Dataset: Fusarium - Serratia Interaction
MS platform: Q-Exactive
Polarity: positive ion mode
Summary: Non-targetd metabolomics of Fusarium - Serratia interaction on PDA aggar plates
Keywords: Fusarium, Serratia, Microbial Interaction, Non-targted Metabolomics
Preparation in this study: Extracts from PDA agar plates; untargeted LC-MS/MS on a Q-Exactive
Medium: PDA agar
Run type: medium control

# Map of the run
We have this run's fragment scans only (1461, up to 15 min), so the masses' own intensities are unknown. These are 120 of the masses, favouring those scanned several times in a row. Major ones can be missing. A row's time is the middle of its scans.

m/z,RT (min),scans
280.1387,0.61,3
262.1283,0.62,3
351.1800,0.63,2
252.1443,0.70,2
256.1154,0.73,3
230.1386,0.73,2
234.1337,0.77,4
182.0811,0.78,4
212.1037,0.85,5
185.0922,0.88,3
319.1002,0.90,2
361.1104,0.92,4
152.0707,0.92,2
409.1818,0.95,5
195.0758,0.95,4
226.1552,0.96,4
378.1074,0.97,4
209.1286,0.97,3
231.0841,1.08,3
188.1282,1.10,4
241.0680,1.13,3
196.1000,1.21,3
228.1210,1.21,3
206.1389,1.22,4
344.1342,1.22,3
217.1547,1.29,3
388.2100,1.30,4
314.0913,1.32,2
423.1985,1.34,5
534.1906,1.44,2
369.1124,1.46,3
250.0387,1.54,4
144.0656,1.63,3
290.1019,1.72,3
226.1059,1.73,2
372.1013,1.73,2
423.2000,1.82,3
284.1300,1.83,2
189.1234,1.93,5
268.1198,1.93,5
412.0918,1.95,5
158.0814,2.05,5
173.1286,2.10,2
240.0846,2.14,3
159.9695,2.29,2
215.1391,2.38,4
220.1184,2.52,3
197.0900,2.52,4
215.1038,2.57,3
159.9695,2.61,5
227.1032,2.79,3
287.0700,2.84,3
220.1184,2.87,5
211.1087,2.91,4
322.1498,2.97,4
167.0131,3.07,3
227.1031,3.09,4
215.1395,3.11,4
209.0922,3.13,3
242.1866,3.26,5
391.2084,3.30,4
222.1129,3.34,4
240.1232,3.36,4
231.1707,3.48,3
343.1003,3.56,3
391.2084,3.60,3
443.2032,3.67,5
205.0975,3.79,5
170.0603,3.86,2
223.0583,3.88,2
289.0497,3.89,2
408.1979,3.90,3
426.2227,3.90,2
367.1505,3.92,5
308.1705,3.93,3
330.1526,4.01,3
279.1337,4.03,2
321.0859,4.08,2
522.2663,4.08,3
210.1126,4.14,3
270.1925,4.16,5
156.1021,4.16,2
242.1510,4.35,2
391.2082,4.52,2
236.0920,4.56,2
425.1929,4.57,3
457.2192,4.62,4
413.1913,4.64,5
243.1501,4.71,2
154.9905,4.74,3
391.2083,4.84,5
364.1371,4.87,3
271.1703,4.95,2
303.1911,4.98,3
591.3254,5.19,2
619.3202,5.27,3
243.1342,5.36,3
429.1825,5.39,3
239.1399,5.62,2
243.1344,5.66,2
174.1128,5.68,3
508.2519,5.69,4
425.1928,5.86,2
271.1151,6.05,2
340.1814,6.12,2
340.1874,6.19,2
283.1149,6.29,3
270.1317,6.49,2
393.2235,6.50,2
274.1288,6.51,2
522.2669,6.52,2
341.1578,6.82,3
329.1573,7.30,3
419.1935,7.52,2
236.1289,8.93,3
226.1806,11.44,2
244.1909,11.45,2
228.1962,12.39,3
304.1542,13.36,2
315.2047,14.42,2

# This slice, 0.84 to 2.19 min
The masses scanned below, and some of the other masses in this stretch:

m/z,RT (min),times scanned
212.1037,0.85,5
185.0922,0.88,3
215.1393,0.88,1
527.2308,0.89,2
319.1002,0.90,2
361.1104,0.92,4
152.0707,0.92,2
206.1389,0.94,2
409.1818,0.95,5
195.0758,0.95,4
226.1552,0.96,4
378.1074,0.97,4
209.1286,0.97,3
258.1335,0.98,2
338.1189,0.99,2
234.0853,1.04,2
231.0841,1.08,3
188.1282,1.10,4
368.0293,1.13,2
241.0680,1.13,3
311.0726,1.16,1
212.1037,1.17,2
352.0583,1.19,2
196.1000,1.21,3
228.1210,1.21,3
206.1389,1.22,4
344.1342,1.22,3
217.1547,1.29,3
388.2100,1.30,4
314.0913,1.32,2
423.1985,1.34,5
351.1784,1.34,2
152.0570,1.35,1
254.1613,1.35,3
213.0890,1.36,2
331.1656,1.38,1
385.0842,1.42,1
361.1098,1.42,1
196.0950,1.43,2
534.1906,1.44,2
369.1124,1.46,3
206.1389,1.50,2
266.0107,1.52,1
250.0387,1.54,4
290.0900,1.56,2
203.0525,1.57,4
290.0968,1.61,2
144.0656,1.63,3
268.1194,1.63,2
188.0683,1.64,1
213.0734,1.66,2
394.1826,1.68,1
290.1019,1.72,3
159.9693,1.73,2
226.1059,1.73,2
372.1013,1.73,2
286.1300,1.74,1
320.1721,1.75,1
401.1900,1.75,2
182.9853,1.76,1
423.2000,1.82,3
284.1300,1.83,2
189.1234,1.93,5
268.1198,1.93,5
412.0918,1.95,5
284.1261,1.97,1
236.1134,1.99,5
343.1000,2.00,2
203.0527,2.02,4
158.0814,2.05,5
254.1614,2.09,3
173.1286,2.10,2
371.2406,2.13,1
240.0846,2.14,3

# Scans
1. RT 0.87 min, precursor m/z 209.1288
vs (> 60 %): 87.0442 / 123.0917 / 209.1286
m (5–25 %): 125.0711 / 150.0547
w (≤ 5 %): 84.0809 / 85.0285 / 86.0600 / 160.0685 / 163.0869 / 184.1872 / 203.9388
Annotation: Composition C11H17N2O2+; not identified further.
Structure candidates for C11H17N2O2 [M]+, most likely first: CC(=O)OCC[n+]1ccc(N(C)C)cc1 (in silico), p=0.13; CN(C)c1cc[n+](CCCC(=O)O)cc1 (in silico), p=0.03; not listed, p=0.84
Fragment ions: 87.0442 C4H7O2+ (C7H10N2 lost); 123.0917 C7H11N2+ (C4H6O2 lost); 125.0711 C6H9N2O+ (C5H8O lost); 150.0547 C8H8NO2+ (C3H9N lost); 209.1286 C11H17N2O2+ precursor

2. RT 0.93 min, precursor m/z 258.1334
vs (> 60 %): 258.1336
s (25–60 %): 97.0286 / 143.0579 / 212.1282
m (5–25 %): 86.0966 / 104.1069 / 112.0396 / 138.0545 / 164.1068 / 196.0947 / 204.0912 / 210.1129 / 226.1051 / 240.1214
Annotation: Composition C12H20NO5+; not identified further.
Fragment ions: 86.0966 C5H12N+ (C7H8O5 lost); 97.0286 C5H5O2+ (C7H15NO3 lost); 104.1069 C5H14NO+ (C7H6O4 lost); 112.0396 C5H6NO2+ (C7H14O3 lost); 138.0545 C7H8NO2+ (C5H12O3 lost); 164.1068 C10H14NO+ (C2H6O4 lost); 210.1129 C11H16NO3+ (CH4O2 lost); 212.1282 C11H18NO3+ (CH2O2 lost); 240.1214 C12H18NO4+ (H2O lost); 258.1336 C12H20NO5+ precursor

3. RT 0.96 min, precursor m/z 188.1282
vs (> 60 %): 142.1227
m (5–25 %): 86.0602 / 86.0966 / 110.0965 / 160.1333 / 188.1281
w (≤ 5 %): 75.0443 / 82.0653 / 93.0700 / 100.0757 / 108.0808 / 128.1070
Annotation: Composition C9H18NO3+; not identified further. Possibly formed in the source.
Fragment ions: 86.0602 C4H8NO+ (C5H10O2 lost); 86.0966 C5H12N+ (C4H6O3 lost); 110.0965 C7H12N+ (C2H6O3 lost); 142.1227 C8H16NO+ (CH2O2 lost); 160.1333 C8H18NO2+ (CO lost); 188.1281 C9H18NO3+ precursor

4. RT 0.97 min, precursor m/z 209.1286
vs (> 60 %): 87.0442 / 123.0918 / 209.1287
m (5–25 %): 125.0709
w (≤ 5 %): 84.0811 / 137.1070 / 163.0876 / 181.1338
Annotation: Composition C11H17N2O2+; not identified further.
Structure candidates for C11H17N2O2 [M]+, most likely first: CC(=O)OCC[n+]1ccc(N(C)C)cc1 (in silico), p=0.13; CN(C)c1cc[n+](CCCC(=O)O)cc1 (in silico), p=0.03; not listed, p=0.84
Fragment ions: 87.0442 C4H7O2+ (C7H10N2 lost); 123.0918 C7H11N2+ (C4H6O2 lost); 125.0709 C6H9N2O+ (C5H8O lost); 209.1287 C11H17N2O2+ precursor

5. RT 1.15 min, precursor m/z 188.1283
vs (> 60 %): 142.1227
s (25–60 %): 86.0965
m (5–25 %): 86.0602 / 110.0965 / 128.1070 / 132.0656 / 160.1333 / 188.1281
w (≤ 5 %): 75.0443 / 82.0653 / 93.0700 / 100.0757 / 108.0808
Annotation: Composition C9H18NO3+; not identified further. Class: Carboxylic acids and derivatives.
Fragment ions: 86.0602 C4H8NO+ (C5H10O2 lost); 86.0965 C5H12N+ (C4H6O3 lost); 110.0965 C7H12N+ (C2H6O3 lost); 128.1070 C7H14NO+ (C2H4O2 lost); 132.0656 C5H10NO3+ (C4H8 lost); 142.1227 C8H16NO+ (CH2O2 lost); 160.1333 C8H18NO2+ (CO lost); 188.1281 C9H18NO3+ precursor

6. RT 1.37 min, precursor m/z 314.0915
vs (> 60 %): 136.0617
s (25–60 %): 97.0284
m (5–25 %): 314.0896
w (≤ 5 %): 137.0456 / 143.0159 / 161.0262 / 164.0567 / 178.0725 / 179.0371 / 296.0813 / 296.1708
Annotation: Level 2: 5'-Deoxy-5'-(methylsulfinyl)adenosine | C11H15N5O4S | [M+H]+ | CS(=O)CC1OC(n2cnc3c(N)ncnc32)C(O)C1O.
Fragment ions: 97.0284 C5H5O2+; 136.0617 C5H6N5+ protonated adenine; 143.0159 C6H7O2S+ (C5H9N5O2 lost); 164.0567 C6H6N5O+ (C5H10O3S lost); 178.0725 C7H8N5O+ (C4H8O3S lost); 314.0896 C11H16N5O4S+ precursor

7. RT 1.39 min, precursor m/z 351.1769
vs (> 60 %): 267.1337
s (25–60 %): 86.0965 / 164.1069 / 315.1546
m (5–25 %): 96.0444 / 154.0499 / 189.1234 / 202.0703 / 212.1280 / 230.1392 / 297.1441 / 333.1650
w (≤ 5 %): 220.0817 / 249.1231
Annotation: Ion formula probably C14H27N2O8+. This spectrum alone may not be enough to confirm it.
Fragment ions: 86.0965 C5H12N+; 96.0444 C5H6NO+; 154.0499 C7H8NO3+; 164.1069 C10H14NO+; 189.1234 C8H17N2O3+ (C6H10O5 lost); 202.0703 C8H12NO5+ (C6H15NO3 lost); 212.1280 C11H18NO3+ (C3H9NO5 lost); 220.0817 C8H14NO6+ (C6H13NO2 lost); 230.1392 C11H20NO4+ (C3H7NO4 lost); 249.1231 C13H17N2O3+; 267.1337 C13H19N2O4+; 297.1441 C14H21N2O5+ (3 H2O lost); 315.1546 C14H23N2O6+ (2 H2O lost); 333.1650 C14H25N2O7+ (H2O lost)

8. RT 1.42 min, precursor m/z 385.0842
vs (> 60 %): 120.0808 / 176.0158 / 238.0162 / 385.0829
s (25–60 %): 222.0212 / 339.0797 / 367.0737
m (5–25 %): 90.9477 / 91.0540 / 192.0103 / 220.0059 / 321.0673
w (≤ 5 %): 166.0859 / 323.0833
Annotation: Precursor loses H2O to 367.0737, CH2O2 to 339.0797, CH2O2 + H2O to 321.0673. Small ions: 120.0808 C8H10N+, 91.0540 C7H7+. Possible markers: 120.0808 (phenylalanine immonium). Tentative formulas, best first: C19H17N2O5S+ 0.37. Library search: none.

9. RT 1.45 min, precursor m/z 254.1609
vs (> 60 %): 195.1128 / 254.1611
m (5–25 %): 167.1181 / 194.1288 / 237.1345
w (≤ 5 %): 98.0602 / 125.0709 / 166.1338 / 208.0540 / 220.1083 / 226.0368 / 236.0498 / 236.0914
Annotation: [M+H]+ of C11H19N5O2; a weak lead is Verpacamide A, NC(N)=NCCCC1NC(=O)C2CCCN2C1=O or something close to it.
Fragment ions: 167.1181 C9H15N2O+ (C2H5N3O lost); 194.1288 C10H16N3O+ (CH4N2O lost); 195.1128 C10H15N2O2+ (CH5N3 lost); 237.1345 C11H17N4O2+ (NH3 lost); 254.1611 C11H20N5O2+ precursor

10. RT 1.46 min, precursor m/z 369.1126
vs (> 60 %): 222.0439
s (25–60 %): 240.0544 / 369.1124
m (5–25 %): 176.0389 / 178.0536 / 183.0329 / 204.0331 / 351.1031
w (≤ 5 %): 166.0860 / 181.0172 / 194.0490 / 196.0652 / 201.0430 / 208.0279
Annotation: Tentative formulas, best first: C16H21N2O6S+ 0.43. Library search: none.

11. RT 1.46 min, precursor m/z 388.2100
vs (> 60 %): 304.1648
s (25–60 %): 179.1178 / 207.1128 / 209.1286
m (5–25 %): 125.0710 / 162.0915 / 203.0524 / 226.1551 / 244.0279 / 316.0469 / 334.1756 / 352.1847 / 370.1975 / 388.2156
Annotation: Precursor loses H2O to 370.1975. Tentative formulas, best first: C17H30N3O7+ 0.10. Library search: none.

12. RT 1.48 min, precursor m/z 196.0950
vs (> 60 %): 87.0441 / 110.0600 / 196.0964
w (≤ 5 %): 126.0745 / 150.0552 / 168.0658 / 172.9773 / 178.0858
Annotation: Likely formula C10H13NO3 ([M+H]+, ion C10H14NO3+).
Fragment ions: 87.0441 C4H7O2+ (C6H7NO lost); 110.0600 C6H8NO+ (C4H6O2 lost); 196.0964 C10H14NO3+ precursor

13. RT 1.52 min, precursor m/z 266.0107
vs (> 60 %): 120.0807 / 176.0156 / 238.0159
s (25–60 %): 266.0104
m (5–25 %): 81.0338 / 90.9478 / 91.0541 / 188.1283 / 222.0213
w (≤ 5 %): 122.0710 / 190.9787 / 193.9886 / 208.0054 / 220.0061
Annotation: Likely iron adduct ion: FeC10H12NO4+.

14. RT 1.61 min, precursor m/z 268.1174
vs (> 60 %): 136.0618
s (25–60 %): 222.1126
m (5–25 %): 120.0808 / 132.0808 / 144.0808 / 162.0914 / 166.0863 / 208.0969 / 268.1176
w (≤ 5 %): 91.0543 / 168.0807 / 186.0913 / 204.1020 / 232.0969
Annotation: Likely formula C13H17NO5 ([M+H]+, ion C13H18NO5+).

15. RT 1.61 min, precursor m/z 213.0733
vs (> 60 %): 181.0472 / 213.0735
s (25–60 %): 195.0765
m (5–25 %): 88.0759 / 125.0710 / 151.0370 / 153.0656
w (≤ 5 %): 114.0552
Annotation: Likely formula C8H14O5 ([M+Na]+, ion C8H14NaO5+). A better scan would help confirm this.
Fragment ions: 151.0370 C6H8NaO3+ (C2H6O2 lost); 181.0472 C7H10NaO4+ (CH4O lost); 213.0735 C8H14NaO5+ precursor

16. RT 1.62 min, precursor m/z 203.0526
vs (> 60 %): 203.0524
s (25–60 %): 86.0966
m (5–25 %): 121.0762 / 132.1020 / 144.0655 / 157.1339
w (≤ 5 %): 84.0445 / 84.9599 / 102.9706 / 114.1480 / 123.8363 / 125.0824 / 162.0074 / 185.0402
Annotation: Small ions: 84.0445 C4H6NO+. No confident formula. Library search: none.

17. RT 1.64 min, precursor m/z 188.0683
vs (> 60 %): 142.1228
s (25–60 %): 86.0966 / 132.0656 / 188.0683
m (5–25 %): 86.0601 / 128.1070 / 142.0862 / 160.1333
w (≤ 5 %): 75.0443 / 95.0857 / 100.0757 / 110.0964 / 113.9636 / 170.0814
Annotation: Small ions: 132.0656 C5H10NO3+, 86.0601 C4H8NO+. No confident formula. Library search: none.

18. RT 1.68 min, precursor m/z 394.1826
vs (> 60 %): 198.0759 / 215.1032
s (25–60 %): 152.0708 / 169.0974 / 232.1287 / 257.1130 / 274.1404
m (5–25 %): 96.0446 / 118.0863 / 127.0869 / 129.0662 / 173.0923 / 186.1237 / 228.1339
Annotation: Ion formula probably C15H28N3O9+.
Fragment ions: 96.0446 C5H6NO+; 118.0863 C5H12NO2+; 127.0869 C6H11N2O+; 129.0662 C5H9N2O2+; 152.0708 C8H10NO2+; 169.0974 C8H13N2O2+; 173.0923 C7H13N2O3+; 186.1237 C8H16N3O2+; 198.0759 C9H12NO4+ (C6H16N2O5 lost); 215.1032 C9H15N2O4+ (C6H13NO5 lost); 228.1339 C10H18N3O3+ (C5H10O6 lost); 232.1287 C9H18N3O4+ (C6H10O5 lost); 257.1130 C11H17N2O5+ (C4H11NO4 lost); 274.1404 C11H20N3O5+ (C4H8O4 lost)

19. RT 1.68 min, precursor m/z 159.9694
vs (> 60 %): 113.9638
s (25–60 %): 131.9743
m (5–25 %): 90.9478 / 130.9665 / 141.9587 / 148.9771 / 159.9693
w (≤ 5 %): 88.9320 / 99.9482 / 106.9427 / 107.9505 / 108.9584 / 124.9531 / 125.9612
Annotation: Likely inorganic or metal-containing ion.

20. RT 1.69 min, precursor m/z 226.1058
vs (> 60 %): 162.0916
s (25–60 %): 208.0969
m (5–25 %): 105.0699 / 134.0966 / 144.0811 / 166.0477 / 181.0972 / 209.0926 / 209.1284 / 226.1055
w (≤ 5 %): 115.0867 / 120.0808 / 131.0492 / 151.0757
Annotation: Ion formula probably C11H16NO4+. Another ion of the same compound would help confirm this.
Fragment ions: 105.0699 C8H9+ (C3H7NO4 lost); 134.0966 C9H12N+ (C2H4O4 lost); 144.0811 C10H10N+; 162.0916 C10H12NO+ (CH2O2 + H2O lost); 208.0969 C11H14NO3+ (H2O lost); 226.1055 C11H16NO4+ precursor

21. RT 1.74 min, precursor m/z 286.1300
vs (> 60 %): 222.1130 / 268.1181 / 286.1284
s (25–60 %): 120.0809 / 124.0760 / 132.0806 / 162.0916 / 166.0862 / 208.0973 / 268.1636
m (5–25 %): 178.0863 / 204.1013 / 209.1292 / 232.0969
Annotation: Ion formula probably C13H20NO6+.
Fragment ions: 120.0809 C8H10N+ (C5H10O6 lost); 124.0760 C7H10NO+ (C6H10O5 lost); 132.0806 C9H10N+ (C4H10O6 lost); 162.0916 C10H12NO+ (C3H8O5 lost); 166.0862 C9H12NO2+ (C4H8O4 lost); 178.0863 C10H12NO2+ (C3H8O4 lost); 204.1013 C12H14NO2+; 208.0973 C11H14NO3+ (C2H6O3 lost); 222.1130 C12H16NO3+ (CH2O2 + H2O lost); 232.0969 C13H14NO3+ (3 H2O lost); 268.1181 C13H18NO5+ (H2O lost); 286.1284 C13H20NO6+ precursor

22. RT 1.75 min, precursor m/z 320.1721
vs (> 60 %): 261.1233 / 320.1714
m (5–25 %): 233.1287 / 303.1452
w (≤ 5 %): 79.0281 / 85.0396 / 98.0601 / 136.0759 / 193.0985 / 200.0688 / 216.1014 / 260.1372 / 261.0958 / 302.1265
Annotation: [M+H]+ of C15H21N5O3; a weak lead is N=C(N)NCCCC1NC(=O)C(Cc2ccc(O)cc2)NC1=O or something close to it.
Fragment ions: 98.0601 C5H8NO+; 216.1014 C13H14NO2+ (C2H8N4O lost); 233.1287 C13H17N2O2+ (C2H5N3O lost); 261.1233 C14H17N2O3+ (CH5N3 lost); 303.1452 C15H19N4O3+ (NH3 lost); 320.1714 C15H22N5O3+ precursor

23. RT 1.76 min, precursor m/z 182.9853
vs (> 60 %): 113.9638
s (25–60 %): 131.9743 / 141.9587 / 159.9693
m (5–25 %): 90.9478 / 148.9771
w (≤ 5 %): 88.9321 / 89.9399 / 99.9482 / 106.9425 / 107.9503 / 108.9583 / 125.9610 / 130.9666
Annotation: Likely inorganic or metal-containing ion.

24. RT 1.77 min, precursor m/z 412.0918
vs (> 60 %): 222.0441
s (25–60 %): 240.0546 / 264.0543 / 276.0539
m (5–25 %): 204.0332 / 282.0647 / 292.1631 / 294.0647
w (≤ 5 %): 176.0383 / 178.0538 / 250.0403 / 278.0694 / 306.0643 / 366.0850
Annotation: Tentative formulas, best first: C14H22NO11S+ 0.39; C21H15N3NaO5+ 0.33. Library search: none.

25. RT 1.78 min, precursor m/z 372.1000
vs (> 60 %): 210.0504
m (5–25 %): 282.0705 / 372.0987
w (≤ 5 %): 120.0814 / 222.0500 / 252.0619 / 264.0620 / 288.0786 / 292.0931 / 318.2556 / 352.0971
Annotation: Tentative formulas, best first: C16H19N3NaO4S+ 0.20. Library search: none.

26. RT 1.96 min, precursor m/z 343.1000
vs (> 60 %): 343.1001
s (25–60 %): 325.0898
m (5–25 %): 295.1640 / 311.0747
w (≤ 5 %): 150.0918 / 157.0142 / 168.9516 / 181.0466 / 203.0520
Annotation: Likely formula C13H20O9 ([M+Na]+, ion C13H20NaO9+).
Fragment ions: 157.0142 C6H5O5+ (C7H15NaO4 lost); 181.0466 C7H10NaO4+ (C6H10O5 lost); 203.0520 C6H12NaO6+ (C7H8O3 lost); 311.0747 C12H16NaO8+ (CH4O lost); 325.0898 C13H18NaO8+ (H2O lost); 343.1001 C13H20NaO9+ precursor

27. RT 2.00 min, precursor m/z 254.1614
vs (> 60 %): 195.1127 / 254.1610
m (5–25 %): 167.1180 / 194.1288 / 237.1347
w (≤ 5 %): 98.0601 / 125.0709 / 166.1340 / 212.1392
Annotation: [M+H]+ of C11H19N5O2; a weak lead is Verpacamide A, NC(N)=NCCCC1NC(=O)C2CCCN2C1=O or something close to it.
Fragment ions: 167.1180 C9H15N2O+ (C2H5N3O lost); 194.1288 C10H16N3O+ (CH4N2O lost); 195.1127 C10H15N2O2+ (CH5N3 lost); 237.1347 C11H17N4O2+ (NH3 lost); 254.1610 C11H20N5O2+ precursor

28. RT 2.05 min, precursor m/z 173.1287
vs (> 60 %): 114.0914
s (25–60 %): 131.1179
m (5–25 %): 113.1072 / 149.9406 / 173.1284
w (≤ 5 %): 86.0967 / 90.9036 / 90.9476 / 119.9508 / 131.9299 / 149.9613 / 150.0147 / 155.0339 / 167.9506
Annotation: Likely N-(4-acetamidobutyl)acetamide, CC(=O)NCCCCNC(C)=O (C8H16N2O2, [M+H]+).
Structure candidates for C8H16N2O2 [M+H]+, most likely first: N-(4-acetamidobutyl)acetamide, CC(=O)NCCCCNC(C)=O, p=0.75; not listed, p=0.25
Fragment ions: 113.1072 C6H13N2+ (C2H4O2 lost); 114.0914 C6H12NO+ (*CCCCNC(C)=O); 131.1179 C6H15N2O+ (C2H2O lost); 173.1284 C8H17N2O2+ precursor

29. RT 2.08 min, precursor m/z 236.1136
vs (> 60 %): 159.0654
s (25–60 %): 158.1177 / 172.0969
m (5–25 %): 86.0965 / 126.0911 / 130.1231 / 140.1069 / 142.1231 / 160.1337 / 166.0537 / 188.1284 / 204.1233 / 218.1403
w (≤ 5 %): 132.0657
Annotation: Composition C9H18NO6+; not identified further. A better scan would help confirm this.
Fragment ions: 158.1177 C8H16NO2+ (CH2O4 lost); 159.0654 C7H11O4+ (C2H7NO2 lost); 172.0969 C8H14NO3+ (CH2O2 + H2O lost)

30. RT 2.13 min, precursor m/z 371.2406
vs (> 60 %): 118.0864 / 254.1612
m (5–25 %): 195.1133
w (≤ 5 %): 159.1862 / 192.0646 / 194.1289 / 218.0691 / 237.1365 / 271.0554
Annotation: Small ions: 118.0864 C5H12NO2+. No confident formula. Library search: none.

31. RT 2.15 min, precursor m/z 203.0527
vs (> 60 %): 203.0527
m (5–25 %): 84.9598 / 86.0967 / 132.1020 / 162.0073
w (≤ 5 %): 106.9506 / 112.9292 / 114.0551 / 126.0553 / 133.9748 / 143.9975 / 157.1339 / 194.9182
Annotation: No confident formula. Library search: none.

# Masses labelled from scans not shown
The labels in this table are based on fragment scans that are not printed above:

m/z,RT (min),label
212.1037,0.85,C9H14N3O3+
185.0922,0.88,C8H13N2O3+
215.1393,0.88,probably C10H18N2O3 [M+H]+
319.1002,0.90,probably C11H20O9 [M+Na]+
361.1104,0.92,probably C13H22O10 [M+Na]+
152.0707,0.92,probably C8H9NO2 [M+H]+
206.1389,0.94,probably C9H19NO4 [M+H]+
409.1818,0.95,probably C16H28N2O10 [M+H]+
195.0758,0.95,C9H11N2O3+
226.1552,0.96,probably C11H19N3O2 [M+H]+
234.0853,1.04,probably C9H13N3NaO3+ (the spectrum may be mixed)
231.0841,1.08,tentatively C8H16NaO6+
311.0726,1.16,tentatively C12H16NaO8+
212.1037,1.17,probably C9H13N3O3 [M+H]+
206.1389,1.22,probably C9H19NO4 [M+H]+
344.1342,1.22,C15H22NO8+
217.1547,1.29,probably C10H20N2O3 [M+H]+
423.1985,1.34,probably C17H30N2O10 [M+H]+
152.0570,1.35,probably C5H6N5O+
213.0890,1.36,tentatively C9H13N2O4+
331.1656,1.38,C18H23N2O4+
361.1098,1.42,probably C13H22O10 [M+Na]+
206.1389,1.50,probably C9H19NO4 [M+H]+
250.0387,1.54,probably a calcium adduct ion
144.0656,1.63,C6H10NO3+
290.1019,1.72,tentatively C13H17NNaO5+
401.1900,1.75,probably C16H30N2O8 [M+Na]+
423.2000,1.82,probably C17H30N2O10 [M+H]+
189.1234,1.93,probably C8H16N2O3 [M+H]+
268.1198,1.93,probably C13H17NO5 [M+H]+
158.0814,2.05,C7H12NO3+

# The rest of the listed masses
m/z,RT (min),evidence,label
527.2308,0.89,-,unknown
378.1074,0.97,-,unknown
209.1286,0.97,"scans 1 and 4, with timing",probably [M+H-NH3]+ of the molecule that gives 226.1552 (C11H19N3O2)
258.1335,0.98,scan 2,C12H20NO5+
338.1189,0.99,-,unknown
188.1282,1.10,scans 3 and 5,C9H18NO3+
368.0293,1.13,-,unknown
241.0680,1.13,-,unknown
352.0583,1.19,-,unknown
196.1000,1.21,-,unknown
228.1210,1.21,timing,probably [M+Na]+ of the molecule that gives 206.1389 (C9H19NO4)
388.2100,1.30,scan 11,unknown
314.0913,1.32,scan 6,"putatively 5'-Deoxy-5'-(methylsulfinyl)adenosine, C11H15N5O4S [M+H]+"
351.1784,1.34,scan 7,tentatively C14H27N2O8+
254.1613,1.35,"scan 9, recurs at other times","tentatively Verpacamide A or an isomer, C11H19N5O2 [M+H]+ (perhaps background, or a peak's tail)"
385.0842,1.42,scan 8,unknown
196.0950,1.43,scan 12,probably C10H13NO3 [M+H]+
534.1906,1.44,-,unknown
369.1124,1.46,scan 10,unknown
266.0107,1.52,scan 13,probably an iron adduct ion
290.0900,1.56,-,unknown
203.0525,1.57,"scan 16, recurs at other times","unknown (perhaps background, or a peak's tail)"
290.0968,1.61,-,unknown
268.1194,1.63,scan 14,probably C13H17NO5 [M+H]+
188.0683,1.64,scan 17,unknown
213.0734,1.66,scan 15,probably C8H14O5 [M+Na]+
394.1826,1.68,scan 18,tentatively C15H28N3O9+
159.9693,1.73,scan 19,probably an inorganic or metal-containing ion
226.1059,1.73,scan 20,tentatively C11H16NO4+
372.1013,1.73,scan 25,unknown
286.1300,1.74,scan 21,tentatively C13H20NO6+
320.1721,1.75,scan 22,"tentatively N=C(N)NCCCC1NC(=O)C(Cc2ccc(O)cc2)NC1=O or an isomer, C15H21N5O3 [M+H]+"
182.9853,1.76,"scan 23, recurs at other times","probably an inorganic or metal-containing ion (perhaps background, or a peak's tail)"
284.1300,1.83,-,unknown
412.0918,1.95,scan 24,unknown
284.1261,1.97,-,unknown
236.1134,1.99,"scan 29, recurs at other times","probably C9H18NO6+ (perhaps background, or a peak's tail)"
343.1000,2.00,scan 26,probably C13H20O9 [M+Na]+
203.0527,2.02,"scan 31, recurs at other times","unknown (perhaps background, or a peak's tail)"
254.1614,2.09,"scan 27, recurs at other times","tentatively Verpacamide A or an isomer, C11H19N5O2 [M+H]+ (perhaps background, or a peak's tail)"
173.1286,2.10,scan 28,"likely N-(4-acetamidobutyl)acetamide, C8H16N2O2 [M+H]+"
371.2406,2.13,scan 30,unknown
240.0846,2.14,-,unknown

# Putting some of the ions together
- At 0.96 min, 2 masses probably come from one molecule, C11H19N3O2: 226.1552 [M+H]+ and 209.1286 [M+H-NH3]+.
- At 1.22 min, 2 masses probably come from one molecule, C9H19NO4: 206.1389 [M+H]+ and 228.1210 [M+Na]+.